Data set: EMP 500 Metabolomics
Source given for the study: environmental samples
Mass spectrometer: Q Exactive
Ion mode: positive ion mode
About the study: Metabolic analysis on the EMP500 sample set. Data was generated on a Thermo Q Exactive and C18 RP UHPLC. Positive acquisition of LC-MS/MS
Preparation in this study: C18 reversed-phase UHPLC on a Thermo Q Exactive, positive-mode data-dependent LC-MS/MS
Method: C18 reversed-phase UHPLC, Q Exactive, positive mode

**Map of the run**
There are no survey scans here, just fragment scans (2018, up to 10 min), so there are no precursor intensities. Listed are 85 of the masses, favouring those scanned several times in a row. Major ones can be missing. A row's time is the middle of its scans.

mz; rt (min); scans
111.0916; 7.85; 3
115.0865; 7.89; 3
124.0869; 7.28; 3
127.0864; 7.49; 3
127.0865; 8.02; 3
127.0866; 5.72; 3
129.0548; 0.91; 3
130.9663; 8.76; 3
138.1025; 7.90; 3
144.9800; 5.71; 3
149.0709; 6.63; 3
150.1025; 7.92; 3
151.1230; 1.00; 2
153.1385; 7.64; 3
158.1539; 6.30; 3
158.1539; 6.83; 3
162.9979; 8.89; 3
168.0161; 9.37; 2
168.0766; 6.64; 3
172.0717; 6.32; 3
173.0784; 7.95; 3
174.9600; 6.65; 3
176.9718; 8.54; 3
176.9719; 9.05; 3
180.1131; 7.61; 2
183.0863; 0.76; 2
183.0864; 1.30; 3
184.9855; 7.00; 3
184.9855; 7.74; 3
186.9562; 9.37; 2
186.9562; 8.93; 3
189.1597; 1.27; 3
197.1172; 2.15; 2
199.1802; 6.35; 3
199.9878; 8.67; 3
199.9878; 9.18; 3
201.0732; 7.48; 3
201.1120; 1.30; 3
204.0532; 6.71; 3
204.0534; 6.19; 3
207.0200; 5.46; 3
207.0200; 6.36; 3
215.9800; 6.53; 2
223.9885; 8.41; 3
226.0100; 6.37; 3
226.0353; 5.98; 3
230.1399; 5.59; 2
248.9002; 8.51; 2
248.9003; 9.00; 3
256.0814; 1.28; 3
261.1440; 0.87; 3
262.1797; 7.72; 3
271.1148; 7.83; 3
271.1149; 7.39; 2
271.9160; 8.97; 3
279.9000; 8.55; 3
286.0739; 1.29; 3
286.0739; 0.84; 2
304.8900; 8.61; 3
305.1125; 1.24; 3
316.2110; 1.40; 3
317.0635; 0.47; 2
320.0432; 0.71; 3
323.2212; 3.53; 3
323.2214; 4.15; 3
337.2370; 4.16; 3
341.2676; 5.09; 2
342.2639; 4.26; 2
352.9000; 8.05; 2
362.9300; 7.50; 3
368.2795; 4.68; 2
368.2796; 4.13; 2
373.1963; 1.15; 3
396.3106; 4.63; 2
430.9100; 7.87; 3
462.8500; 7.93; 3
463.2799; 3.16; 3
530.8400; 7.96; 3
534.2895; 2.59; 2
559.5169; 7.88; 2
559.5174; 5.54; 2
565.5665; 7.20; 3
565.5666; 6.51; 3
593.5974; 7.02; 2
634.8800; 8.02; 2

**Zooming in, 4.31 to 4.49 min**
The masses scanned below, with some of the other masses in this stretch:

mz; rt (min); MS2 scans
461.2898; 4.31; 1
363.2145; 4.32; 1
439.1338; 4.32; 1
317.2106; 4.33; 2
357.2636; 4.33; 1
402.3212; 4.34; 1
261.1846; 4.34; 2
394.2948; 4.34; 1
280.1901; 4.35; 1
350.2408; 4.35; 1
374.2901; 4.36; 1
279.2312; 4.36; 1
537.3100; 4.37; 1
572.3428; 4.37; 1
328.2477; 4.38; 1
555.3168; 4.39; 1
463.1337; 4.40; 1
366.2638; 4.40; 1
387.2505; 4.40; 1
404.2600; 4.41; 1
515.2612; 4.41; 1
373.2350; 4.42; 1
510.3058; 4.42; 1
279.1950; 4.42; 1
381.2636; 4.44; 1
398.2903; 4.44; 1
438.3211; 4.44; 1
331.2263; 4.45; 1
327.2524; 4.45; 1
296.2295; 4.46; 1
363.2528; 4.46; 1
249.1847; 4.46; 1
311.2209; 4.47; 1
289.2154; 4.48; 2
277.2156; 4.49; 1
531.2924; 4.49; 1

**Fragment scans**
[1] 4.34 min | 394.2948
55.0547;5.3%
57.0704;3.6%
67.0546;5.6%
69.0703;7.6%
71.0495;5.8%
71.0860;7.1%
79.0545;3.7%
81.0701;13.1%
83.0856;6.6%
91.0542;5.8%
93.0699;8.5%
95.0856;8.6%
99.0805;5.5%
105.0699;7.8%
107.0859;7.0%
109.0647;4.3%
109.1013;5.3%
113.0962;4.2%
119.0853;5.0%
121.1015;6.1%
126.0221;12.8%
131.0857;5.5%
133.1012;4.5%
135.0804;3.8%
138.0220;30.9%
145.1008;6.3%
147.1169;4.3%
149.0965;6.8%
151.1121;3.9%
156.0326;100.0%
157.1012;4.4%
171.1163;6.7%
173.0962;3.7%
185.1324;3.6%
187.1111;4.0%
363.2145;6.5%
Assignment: Composition C23H40NO4+; not identified further. This scan alone may not settle the call. Much of the strong signal is not assigned to this ion.

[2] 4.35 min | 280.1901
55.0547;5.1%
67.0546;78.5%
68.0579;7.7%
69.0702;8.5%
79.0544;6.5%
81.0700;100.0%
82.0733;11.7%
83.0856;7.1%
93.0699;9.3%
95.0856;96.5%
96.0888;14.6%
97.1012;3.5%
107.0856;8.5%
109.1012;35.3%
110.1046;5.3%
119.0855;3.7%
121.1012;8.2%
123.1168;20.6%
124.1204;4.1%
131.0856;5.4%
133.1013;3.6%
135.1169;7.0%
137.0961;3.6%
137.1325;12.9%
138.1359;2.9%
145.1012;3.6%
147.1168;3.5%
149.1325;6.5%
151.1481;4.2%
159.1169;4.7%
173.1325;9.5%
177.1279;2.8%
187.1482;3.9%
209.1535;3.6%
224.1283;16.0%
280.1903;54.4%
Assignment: Composition C16H26NO3+; not identified further. Estimated probability 0.99.
Peaks: 55.0547 = C4H7+; 67.0546 = C5H7+; 69.0702 = C5H9+; 79.0544 = C6H7+; 81.0700 = C6H9+ (loss of C10H17NO3); 83.0856 = C6H11+ (loss of C10H15NO3); 93.0699 = C7H9+ (loss of C9H17NO3); 95.0856 = C7H11+ (loss of C9H15NO3); 107.0856 = C8H11+ (loss of C8H15NO3); 109.1012 = C8H13+ (loss of C8H13NO3); 121.1012 = C9H13+ (loss of C7H13NO3); 123.1168 = C9H15+ (loss of C7H11NO3); 131.0856 = C10H11+ (loss of C6H15NO3); 135.1169 = C10H15+ (loss of C6H11NO3); 137.1325 = C10H17+ (loss of C6H9NO3); 149.1325 = C11H17+ (loss of C5H9NO3); 151.1481 = C11H19+ (loss of C5H7NO3); 159.1169 = C12H15+ (loss of C4H11NO3); 173.1325 = C13H17+ (loss of C3H9NO3); 224.1283 = C12H18NO3+ (loss of C4H8); 280.1903 = C16H26NO3+ (precursor)

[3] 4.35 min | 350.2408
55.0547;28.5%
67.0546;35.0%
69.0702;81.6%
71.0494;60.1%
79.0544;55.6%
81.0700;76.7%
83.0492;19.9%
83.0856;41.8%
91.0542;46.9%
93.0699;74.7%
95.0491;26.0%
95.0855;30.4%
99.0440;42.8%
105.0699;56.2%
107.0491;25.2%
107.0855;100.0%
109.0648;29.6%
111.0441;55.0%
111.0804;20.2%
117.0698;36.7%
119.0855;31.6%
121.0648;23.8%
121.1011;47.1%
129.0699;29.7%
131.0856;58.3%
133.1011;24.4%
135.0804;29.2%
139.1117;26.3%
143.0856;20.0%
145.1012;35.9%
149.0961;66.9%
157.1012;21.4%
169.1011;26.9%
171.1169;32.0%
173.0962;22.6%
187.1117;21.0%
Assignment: Tentative composition C21H33O4+. What was isolated is the M+1 isotope of that ion. Estimated probability 0.65.

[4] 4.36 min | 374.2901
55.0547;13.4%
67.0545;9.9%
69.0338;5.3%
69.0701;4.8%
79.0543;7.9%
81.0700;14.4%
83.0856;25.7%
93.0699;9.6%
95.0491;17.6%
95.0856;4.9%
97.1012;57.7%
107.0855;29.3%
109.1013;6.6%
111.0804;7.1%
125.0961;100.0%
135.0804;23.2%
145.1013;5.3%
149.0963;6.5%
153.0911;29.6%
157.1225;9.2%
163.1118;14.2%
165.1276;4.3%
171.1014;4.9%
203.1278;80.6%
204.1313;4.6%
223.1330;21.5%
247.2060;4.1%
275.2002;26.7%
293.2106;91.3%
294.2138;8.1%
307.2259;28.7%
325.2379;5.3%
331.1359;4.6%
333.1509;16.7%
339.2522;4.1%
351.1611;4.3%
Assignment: Likely formula C20H36O5 ([M+NH4]+, ion C20H40NO5+). Estimated probability 0.99.
Peaks: 55.0547 = C4H7+; 67.0545 = C5H7+; 69.0338 = C4H5O+; 69.0701 = C5H9+; 79.0543 = C6H7+; 81.0700 = C6H9+; 83.0856 = C6H11+; 93.0699 = C7H9+; 95.0491 = C6H7O+; 95.0856 = C7H11+; 97.1012 = C7H13+; 107.0855 = C8H11+; 109.1013 = C8H13+; 111.0804 = C7H11O+; 125.0961 = C8H13O+; 135.0804 = C9H11O+; 145.1013 = C11H13+; 149.0963 = C10H13O+; 153.0911 = C9H13O2+; 157.1225 = C9H17O2+; 163.1118 = C11H15O+; 165.1276 = C11H17O+; 171.1014 = C9H15O3+; 203.1278 = C10H19O4+ (loss of C10H21NO); 247.2060 = C17H27O+; 275.2002 = C18H27O2+; 293.2106 = C18H29O3+; 307.2259 = C19H31O3+; 325.2379 = C19H33O4+; 339.2522 = C20H35O4+ (loss of H2O + NH3)

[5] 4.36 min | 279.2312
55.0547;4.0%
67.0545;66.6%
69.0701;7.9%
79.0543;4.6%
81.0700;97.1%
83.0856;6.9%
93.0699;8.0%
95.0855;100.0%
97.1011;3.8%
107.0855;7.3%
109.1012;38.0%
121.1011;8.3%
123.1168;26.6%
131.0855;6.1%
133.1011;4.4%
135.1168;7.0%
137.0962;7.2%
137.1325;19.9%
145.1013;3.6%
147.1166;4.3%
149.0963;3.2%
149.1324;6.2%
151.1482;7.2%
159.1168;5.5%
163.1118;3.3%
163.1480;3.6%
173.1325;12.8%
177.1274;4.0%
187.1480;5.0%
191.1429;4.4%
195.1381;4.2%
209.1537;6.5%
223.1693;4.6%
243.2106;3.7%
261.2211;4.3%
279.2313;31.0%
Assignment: Composition C18H31O2+; not identified further. Estimated probability 1.00.
Peaks: 67.0545 = C5H7+; 69.0701 = C5H9+; 79.0543 = C6H7+; 81.0700 = C6H9+ (loss of C12H22O2); 83.0856 = C6H11+ (loss of C12H20O2); 93.0699 = C7H9+ (loss of C11H22O2); 95.0855 = C7H11+ (loss of C11H20O2); 107.0855 = C8H11+ (loss of C10H20O2); 109.1012 = C8H13+ (loss of C10H18O2); 121.1011 = C9H13+ (loss of C9H18O2); 123.1168 = C9H15+ (loss of C9H16O2); 131.0855 = C10H11+; 133.1011 = C10H13+ (loss of C8H18O2); 135.1168 = C10H15+ (loss of C8H16O2); 137.0962 = C9H13O+ (loss of C9H18O); 137.1325 = C10H17+ (loss of C8H14O2); 147.1166 = C11H15+ (loss of C7H16O2); 149.1324 = C11H17+ (loss of C7H14O2); 151.1482 = C11H19+ (loss of C7H12O2); 177.1274 = C12H17O+ (loss of C6H14O); 191.1429 = C13H19O+ (loss of C5H12O); 195.1381 = C12H19O2+ (loss of C6H12); 209.1537 = C13H21O2+ (loss of C5H10); 223.1693 = C14H23O2+ (loss of C4H8); 261.2211 = C18H29O+ (loss of H2O); 279.2313 = C18H31O2+ (precursor)

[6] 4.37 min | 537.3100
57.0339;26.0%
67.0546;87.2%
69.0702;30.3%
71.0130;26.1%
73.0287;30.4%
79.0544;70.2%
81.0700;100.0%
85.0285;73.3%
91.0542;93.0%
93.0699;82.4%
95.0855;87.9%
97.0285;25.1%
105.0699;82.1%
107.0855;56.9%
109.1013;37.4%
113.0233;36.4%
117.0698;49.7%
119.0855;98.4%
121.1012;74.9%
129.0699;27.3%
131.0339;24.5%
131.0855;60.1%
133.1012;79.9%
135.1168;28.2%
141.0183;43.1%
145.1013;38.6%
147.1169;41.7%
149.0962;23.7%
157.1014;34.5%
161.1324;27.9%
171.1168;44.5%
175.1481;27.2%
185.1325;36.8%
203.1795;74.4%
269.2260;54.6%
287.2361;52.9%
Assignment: By mass alone: 171.1168 C13H15+, 161.1324 C12H17+, 157.1014 C12H13+, 149.0962 C10H13O+, 147.1169 C11H15+, 145.1013 C11H13+, 135.1168 C10H15+, 133.1012 C10H13+, 131.0855 C10H11+, 129.0699 C10H9+, 121.1012 C9H13+, 119.0855 C9H11+, 117.0698 C9H9+, 113.0233 C5H5O3+, 109.1013 C8H13+, 107.0855 C8H11+, 105.0699 C8H9+, 97.0285 C5H5O2+, 95.0855 C7H11+, 93.0699 C7H9+, 91.0542 C7H7+, 85.0285 C4H5O2+, 81.0700 C6H9+, 79.0544 C6H7+, 73.0287 C3H5O2+, 71.0130 C3H3O2+, 69.0702 C5H9+, 67.0546 C5H7+, 57.0339 C3H5O+. Possible markers: 91.0542 (benzyl or tropylium). Formula: undetermined. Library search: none.

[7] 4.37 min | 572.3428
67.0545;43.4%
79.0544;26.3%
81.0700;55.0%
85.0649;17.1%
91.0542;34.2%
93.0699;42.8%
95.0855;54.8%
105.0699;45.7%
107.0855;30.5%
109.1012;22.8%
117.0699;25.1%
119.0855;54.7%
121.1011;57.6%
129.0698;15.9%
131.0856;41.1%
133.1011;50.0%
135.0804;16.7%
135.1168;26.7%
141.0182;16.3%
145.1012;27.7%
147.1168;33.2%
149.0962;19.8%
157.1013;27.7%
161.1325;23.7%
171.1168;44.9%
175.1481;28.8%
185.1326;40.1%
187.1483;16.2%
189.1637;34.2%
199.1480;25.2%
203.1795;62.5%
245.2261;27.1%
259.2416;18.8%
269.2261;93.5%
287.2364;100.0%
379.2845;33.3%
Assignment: Likely formula C29H46O10 ([M+NH4]+, ion C29H50NO10+). Estimated probability 0.98.
Peaks: 67.0545 = C5H7+; 79.0544 = C6H7+; 81.0700 = C6H9+; 85.0649 = C5H9O+; 91.0542 = C7H7+; 93.0699 = C7H9+; 95.0855 = C7H11+; 105.0699 = C8H9+; 107.0855 = C8H11+; 109.1012 = C8H13+; 117.0699 = C9H9+; 119.0855 = C9H11+; 121.1011 = C9H13+; 129.0698 = C10H9+; 131.0856 = C10H11+; 133.1011 = C10H13+; 135.0804 = C9H11O+; 135.1168 = C10H15+; 141.0182 = C6H5O4+; 145.1012 = C11H13+; 147.1168 = C11H15+; 149.0962 = C10H13O+; 157.1013 = C12H13+; 161.1325 = C12H17+; 171.1168 = C13H15+; 175.1481 = C13H19+; 185.1326 = C14H17+; 187.1483 = C14H19+; 189.1637 = C14H21+; 199.1480 = C15H19+; 203.1795 = C15H23+; 245.2261 = C18H29+; 259.2416 = C19H31+; 269.2261 = C20H29+; 287.2364 = C20H31O+; 379.2845 = C23H39O4+ (loss of C6H11NO6)

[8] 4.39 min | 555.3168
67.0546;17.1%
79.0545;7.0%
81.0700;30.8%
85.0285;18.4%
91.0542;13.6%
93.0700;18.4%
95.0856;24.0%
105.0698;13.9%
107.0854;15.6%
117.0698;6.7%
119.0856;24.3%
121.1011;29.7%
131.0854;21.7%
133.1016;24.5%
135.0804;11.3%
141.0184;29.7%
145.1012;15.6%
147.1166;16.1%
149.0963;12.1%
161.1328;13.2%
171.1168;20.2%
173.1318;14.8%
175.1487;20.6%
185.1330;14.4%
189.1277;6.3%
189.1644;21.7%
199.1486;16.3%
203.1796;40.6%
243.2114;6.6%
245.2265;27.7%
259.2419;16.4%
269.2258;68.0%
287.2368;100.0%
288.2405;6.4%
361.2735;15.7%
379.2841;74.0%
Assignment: Elutes with scan 7, and together they fit one molecule, C29H46O10, as [M+NH4]+ there and [M+H]+ here. So this ion is probably C29H47O10+.
Peaks: 67.0546 = C5H7+; 79.0545 = C6H7+; 81.0700 = C6H9+; 85.0285 = C4H5O2+; 91.0542 = C7H7+; 93.0700 = C7H9+; 95.0856 = C7H11+; 105.0698 = C8H9+; 107.0854 = C8H11+; 117.0698 = C9H9+; 119.0856 = C9H11+; 121.1011 = C9H13+; 131.0854 = C10H11+; 133.1016 = C10H13+; 135.0804 = C9H11O+; 141.0184 = C6H5O4+; 145.1012 = C11H13+; 147.1166 = C11H15+; 149.0963 = C10H13O+; 161.1328 = C12H17+; 171.1168 = C13H15+; 173.1318 = C13H17+; 175.1487 = C13H19+; 185.1330 = C14H17+; 189.1277 = C13H17O+; 189.1644 = C14H21+; 199.1486 = C15H19+; 203.1796 = C15H23+; 243.2114 = C18H27+; 245.2265 = C18H29+; 259.2419 = C19H31+; 269.2258 = C20H29+; 287.2368 = C20H31O+; 361.2735 = C23H37O3+ (loss of C6H10O7); 379.2841 = C23H39O4+ (loss of C6H8O6)

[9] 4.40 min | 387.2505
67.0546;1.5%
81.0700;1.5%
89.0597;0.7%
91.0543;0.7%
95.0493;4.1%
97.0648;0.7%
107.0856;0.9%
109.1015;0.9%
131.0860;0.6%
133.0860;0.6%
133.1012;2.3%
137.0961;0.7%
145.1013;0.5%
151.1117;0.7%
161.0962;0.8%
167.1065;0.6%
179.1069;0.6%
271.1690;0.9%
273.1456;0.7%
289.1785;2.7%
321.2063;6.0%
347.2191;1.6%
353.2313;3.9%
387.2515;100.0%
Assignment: Likely formula C22H36O4 ([M+Na]+, ion C22H36NaO4+). Estimated probability 0.90.
Chance of each structure for C22H36O4 [M+Na]+: Clinprost, CCCCCC(O)C=CC1C(O)CC2C=C(CCCCC(=O)OC)CC21 (0.19); Ciprostene (calcium salt), CCCCCC(O)C=CC1C(O)CC2(C)CC(=CCCCC(=O)O)CC12 (0.15); CCCCC(C)(O)CC=CC1C=CC(=O)C1CCCCCCC(=O)OC (0.08); CCCCCC(C)(O)C=CC=CC=CC=CC(O)C(O)CCCC(C)=O (0.05); something else (0.53)
Peaks: 67.0546 = C5H7+; 81.0700 = C6H9+; 91.0543 = C7H7+; 95.0493 = C6H7O+; 97.0648 = C6H9O+; 107.0856 = C8H11+; 109.1015 = C8H13+; 131.0860 = C10H11+; 133.1012 = C10H13+; 137.0961 = C9H13O+; 145.1013 = C11H13+; 151.1117 = C10H15O+; 161.0962 = C11H13O+; 167.1065 = C10H15O2+; 179.1069 = C11H15O2+; 273.1456 = C15H22NaO3+ (loss of C7H14O); 321.2063 = C19H29O4+ (loss of C3H7Na); 347.2191 = C19H32NaO4+ (loss of C3H4); 387.2515 = C22H36NaO4+ (precursor)

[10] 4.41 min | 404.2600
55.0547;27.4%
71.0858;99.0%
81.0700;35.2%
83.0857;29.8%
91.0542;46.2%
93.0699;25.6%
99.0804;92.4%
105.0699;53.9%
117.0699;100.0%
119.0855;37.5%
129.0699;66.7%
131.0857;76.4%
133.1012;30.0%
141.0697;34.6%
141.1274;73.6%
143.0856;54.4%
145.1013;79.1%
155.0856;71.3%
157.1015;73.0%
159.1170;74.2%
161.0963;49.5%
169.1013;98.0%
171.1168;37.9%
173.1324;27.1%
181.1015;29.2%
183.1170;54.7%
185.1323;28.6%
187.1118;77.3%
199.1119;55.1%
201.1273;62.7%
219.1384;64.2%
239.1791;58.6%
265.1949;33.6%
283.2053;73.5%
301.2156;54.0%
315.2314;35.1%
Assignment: By mass alone: 173.1324 C13H17+, 171.1168 C13H15+, 169.1013 C13H13+, 159.1170 C12H15+, 157.1015 C12H13+, 155.0856 C12H11+, 145.1013 C11H13+, 143.0856 C11H11+, 141.0697 C11H9+, 133.1012 C10H13+, 131.0857 C10H11+, 129.0699 C10H9+, 119.0855 C9H11+, 117.0699 C9H9+, 105.0699 C8H9+, 93.0699 C7H9+, 91.0542 C7H7+, 83.0857 C6H11+, 81.0700 C6H9+, 71.0858 C5H11+, 55.0547 C4H7+. Possible markers: 91.0542 (benzyl or tropylium). Candidate ion formulas, none certain: C27H34NO2+, score 0.28. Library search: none. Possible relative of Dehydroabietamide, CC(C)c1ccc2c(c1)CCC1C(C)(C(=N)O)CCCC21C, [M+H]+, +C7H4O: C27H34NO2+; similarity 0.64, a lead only.

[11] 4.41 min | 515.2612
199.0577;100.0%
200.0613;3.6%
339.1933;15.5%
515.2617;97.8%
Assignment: Likely formula C27H40O8 ([M+Na]+, ion C27H40NaO8+). Estimated probability 0.99.
Peaks: 199.0577 = C7H12NaO5+; 339.1933 = C20H28NaO3+ (loss of C7H12O5); 515.2617 = C27H40NaO8+ (precursor)

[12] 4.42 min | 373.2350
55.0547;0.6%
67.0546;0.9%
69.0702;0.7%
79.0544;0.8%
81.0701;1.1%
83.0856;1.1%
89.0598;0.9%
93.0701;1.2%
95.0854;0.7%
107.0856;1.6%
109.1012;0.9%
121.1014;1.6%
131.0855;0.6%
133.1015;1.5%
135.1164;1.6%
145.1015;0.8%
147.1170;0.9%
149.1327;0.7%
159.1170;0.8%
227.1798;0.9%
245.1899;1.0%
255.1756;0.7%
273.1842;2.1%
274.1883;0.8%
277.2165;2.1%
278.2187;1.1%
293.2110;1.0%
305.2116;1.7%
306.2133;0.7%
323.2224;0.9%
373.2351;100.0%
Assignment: Tentative composition C21H34NaO4+. This scan alone may not settle the call. Estimated probability 0.78.
Peaks: 55.0547 = C4H7+; 67.0546 = C5H7+; 69.0702 = C5H9+; 79.0544 = C6H7+; 81.0701 = C6H9+; 83.0856 = C6H11+; 93.0701 = C7H9+; 95.0854 = C7H11+; 107.0856 = C8H11+; 109.1012 = C8H13+; 121.1014 = C9H13+; 131.0855 = C10H11+; 133.1015 = C10H13+; 135.1164 = C10H15+; 145.1015 = C11H13+; 147.1170 = C11H15+; 149.1327 = C11H17+; 159.1170 = C12H15+; 227.1798 = C17H23+; 245.1899 = C17H25O+ (loss of C4H9NaO3); 255.1756 = C18H23O+; 273.1842 = C18H25O2+; 277.2165 = C18H29O2+ (loss of C3H5NaO2); 293.2110 = C18H29O3+ (loss of C3H5NaO); 305.2116 = C19H29O3+ (loss of C2H5NaO); 323.2224 = C19H31O4+ (loss of C2H3Na); 373.2351 = C21H34NaO4+ (precursor)

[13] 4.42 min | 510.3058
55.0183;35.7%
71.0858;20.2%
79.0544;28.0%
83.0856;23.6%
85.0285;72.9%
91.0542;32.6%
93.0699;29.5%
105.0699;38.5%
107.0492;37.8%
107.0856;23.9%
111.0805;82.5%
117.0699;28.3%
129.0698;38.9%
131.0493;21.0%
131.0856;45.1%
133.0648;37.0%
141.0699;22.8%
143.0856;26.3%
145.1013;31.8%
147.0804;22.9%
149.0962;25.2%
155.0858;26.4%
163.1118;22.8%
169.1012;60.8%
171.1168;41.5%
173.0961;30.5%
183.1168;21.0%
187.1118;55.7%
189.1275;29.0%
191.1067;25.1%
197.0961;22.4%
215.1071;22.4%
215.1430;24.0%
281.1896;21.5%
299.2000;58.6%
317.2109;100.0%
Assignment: Elutes with scan 11, and the two masses fit one molecule, C27H40O8, as [M+Na]+ there and [M+NH4]+ here. That would make the ion C27H44NO8+.
Peaks: 55.0183 = C3H3O+; 71.0858 = C5H11+; 79.0544 = C6H7+; 83.0856 = C6H11+; 85.0285 = C4H5O2+; 91.0542 = C7H7+; 93.0699 = C7H9+; 105.0699 = C8H9+; 107.0492 = C7H7O+; 107.0856 = C8H11+; 111.0805 = C7H11O+; 117.0699 = C9H9+; 129.0698 = C10H9+; 131.0493 = C9H7O+; 131.0856 = C10H11+; 133.0648 = C9H9O+; 141.0699 = C11H9+; 143.0856 = C11H11+; 145.1013 = C11H13+; 147.0804 = C10H11O+; 149.0962 = C10H13O+; 155.0858 = C12H11+; 163.1118 = C11H15O+; 169.1012 = C13H13+; 171.1168 = C13H15+; 173.0961 = C12H13O+; 183.1168 = C14H15+; 187.1118 = C13H15O+; 189.1275 = C13H17O+; 191.1067 = C12H15O2+; 197.0961 = C14H13O+; 215.1071 = C14H15O2+; 215.1430 = C15H19O+; 299.2000 = C20H27O2+; 317.2109 = C20H29O3+ (loss of C7H15NO5)

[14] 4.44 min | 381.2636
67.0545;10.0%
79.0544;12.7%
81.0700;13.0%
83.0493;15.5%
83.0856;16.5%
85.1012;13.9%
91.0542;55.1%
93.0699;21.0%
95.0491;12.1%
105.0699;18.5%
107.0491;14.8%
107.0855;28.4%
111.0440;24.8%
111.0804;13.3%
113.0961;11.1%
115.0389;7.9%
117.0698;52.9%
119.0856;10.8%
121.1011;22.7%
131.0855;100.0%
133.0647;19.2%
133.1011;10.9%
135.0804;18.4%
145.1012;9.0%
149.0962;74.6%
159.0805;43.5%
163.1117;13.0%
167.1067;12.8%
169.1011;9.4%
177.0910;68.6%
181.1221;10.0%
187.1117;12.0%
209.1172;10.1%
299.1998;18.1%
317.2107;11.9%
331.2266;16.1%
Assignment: Likely formula C22H36O5 ([M+H]+, ion C22H37O5+). Estimated probability 0.78.
Peaks: 67.0545 = C5H7+; 79.0544 = C6H7+; 81.0700 = C6H9+; 83.0493 = C5H7O+; 83.0856 = C6H11+; 85.1012 = C6H13+; 91.0542 = C7H7+; 93.0699 = C7H9+; 95.0491 = C6H7O+; 105.0699 = C8H9+; 107.0491 = C7H7O+; 107.0855 = C8H11+; 111.0440 = C6H7O2+; 111.0804 = C7H11O+; 113.0961 = C7H13O+; 115.0389 = C5H7O3+; 117.0698 = C9H9+; 119.0856 = C9H11+; 121.1011 = C9H13+; 131.0855 = C10H11+; 133.0647 = C9H9O+; 133.1011 = C10H13+; 135.0804 = C9H11O+; 145.1012 = C11H13+; 149.0962 = C10H13O+; 159.0805 = C11H11O+; 163.1117 = C11H15O+; 167.1067 = C10H15O2+; 169.1011 = C13H13+; 177.0910 = C11H13O2+; 181.1221 = C11H17O2+; 187.1117 = C13H15O+; 209.1172 = C12H17O3+ (loss of C10H20O2); 299.1998 = C20H27O2+; 317.2107 = C20H29O3+; 331.2266 = C21H31O3+

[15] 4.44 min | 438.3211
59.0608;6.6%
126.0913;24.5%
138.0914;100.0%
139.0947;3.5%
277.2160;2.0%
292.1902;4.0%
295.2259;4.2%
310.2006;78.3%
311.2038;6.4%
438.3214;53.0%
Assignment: Tentative composition C25H44NO5+. This ion alone may not settle the call. Estimated probability 0.73.
Peaks: 292.1902 = C17H26NO3+ (loss of C8H18O2); 295.2259 = C18H31O3+ (loss of C7H13NO2); 310.2006 = C17H28NO4+ (loss of C8H16O); 438.3214 = C25H44NO5+ (precursor)

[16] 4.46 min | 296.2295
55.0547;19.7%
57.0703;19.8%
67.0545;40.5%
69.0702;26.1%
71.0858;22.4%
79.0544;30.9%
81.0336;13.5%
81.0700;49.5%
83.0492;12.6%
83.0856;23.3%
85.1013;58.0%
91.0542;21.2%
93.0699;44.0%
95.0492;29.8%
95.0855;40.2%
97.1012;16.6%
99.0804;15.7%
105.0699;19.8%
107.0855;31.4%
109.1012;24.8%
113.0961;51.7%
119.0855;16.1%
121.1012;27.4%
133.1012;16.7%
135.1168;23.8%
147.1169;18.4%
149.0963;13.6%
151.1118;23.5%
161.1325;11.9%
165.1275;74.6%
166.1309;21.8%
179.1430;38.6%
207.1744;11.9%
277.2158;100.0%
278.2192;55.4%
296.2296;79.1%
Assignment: A weak lead: FA 18:3;O, C18H30O3, [M+H]+. What was isolated is the M+1 isotope of that ion. Estimated probability 0.51.

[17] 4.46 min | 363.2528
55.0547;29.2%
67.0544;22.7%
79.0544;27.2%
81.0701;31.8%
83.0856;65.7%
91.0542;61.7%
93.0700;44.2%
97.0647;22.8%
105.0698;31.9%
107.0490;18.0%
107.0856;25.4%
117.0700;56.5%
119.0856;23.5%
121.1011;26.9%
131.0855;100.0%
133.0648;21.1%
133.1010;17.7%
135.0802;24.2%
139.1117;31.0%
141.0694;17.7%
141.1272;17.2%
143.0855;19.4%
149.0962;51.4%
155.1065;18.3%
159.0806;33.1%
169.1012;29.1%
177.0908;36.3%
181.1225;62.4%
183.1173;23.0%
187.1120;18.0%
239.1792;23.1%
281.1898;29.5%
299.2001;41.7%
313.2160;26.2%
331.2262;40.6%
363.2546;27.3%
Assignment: Likely formula C22H34O4 ([M+H]+, ion C22H35O4+). Estimated probability 0.82.
Peaks: 55.0547 = C4H7+; 67.0544 = C5H7+; 79.0544 = C6H7+; 81.0701 = C6H9+; 83.0856 = C6H11+; 91.0542 = C7H7+; 93.0700 = C7H9+; 97.0647 = C6H9O+; 105.0698 = C8H9+; 107.0490 = C7H7O+; 107.0856 = C8H11+; 117.0700 = C9H9+; 119.0856 = C9H11+; 121.1011 = C9H13+; 131.0855 = C10H11+; 133.0648 = C9H9O+; 133.1010 = C10H13+; 135.0802 = C9H11O+; 139.1117 = C9H15O+; 141.0694 = C11H9+; 141.1272 = C9H17O+; 143.0855 = C11H11+; 149.0962 = C10H13O+; 155.1065 = C9H15O2+; 159.0806 = C11H11O+; 169.1012 = C13H13+; 177.0908 = C11H13O2+ (loss of C11H22O2); 181.1225 = C11H17O2+ (loss of C11H18O2); 183.1173 = C14H15+; 187.1120 = C13H15O+ (loss of C9H20O3); 281.1898 = C20H25O+; 299.2001 = C20H27O2+; 313.2160 = C21H29O2+; 331.2262 = C21H31O3+ (loss of CH4O); 363.2546 = C22H35O4+ (precursor)

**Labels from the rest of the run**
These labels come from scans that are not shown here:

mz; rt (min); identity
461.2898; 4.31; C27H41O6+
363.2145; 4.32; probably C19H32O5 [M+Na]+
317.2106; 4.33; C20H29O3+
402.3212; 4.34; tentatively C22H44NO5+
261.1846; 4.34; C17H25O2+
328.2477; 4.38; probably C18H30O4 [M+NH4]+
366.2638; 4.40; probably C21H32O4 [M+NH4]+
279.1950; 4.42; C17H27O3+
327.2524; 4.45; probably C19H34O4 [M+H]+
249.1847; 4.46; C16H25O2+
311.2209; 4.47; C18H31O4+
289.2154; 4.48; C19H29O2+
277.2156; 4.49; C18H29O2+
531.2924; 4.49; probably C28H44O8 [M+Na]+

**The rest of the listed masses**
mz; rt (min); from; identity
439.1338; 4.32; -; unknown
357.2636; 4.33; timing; probably [M+H]+ of the molecule that gives 374.2901 (C20H36O5)
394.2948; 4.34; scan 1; probably C23H40NO4+ (the spectrum may be mixed)
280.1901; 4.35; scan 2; C16H26NO3+
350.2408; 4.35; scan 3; perhaps an isotope peak of C21H33O4+
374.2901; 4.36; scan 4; probably C20H36O5 [M+NH4]+
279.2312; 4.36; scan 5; C18H31O2+
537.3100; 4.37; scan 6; unknown
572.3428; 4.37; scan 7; probably C29H46O10 [M+NH4]+
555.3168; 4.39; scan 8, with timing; probably [M+H]+ of the molecule that gives 572.3428 (C29H46O10)
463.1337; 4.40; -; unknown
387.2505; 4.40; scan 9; probably C22H36O4 [M+Na]+
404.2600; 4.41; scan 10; unknown
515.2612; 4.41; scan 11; probably C27H40O8 [M+Na]+
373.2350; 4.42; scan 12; tentatively C21H34NaO4+
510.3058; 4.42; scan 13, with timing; probably [M+NH4]+ of the molecule that gives 515.2612 (C27H40O8)
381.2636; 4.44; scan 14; probably C22H36O5 [M+H]+
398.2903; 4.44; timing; probably [M+NH4]+ of the molecule that gives 381.2636 (C22H36O5)
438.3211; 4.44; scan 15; tentatively C25H44NO5+
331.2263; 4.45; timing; probably [M+H-H2O]+ of the molecule that gives 366.2638 (C21H32O4)
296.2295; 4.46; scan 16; perhaps an isotope peak of C18H31O3+
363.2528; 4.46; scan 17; probably C22H34O4 [M+H]+

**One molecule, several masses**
- At 4.36 min, 2 masses probably come from one molecule, C20H36O5: 374.2901 [M+NH4]+ and 357.2636 [M+H]+.
- At 4.37 min, 2 masses probably come from one molecule, C29H46O10: 572.3428 [M+NH4]+ and 555.3168 [M+H]+.
- At 4.40 min, 2 masses probably come from one molecule, C21H32O4: 366.2638 [M+NH4]+ and 331.2263 [M+H-H2O]+.
- At 4.41 min, 2 masses probably come from one molecule, C27H40O8: 515.2612 [M+Na]+ and 510.3058 [M+NH4]+.
- At 4.44 min, 2 masses probably come from one molecule, C22H36O5: 381.2636 [M+H]+ and 398.2903 [M+NH4]+.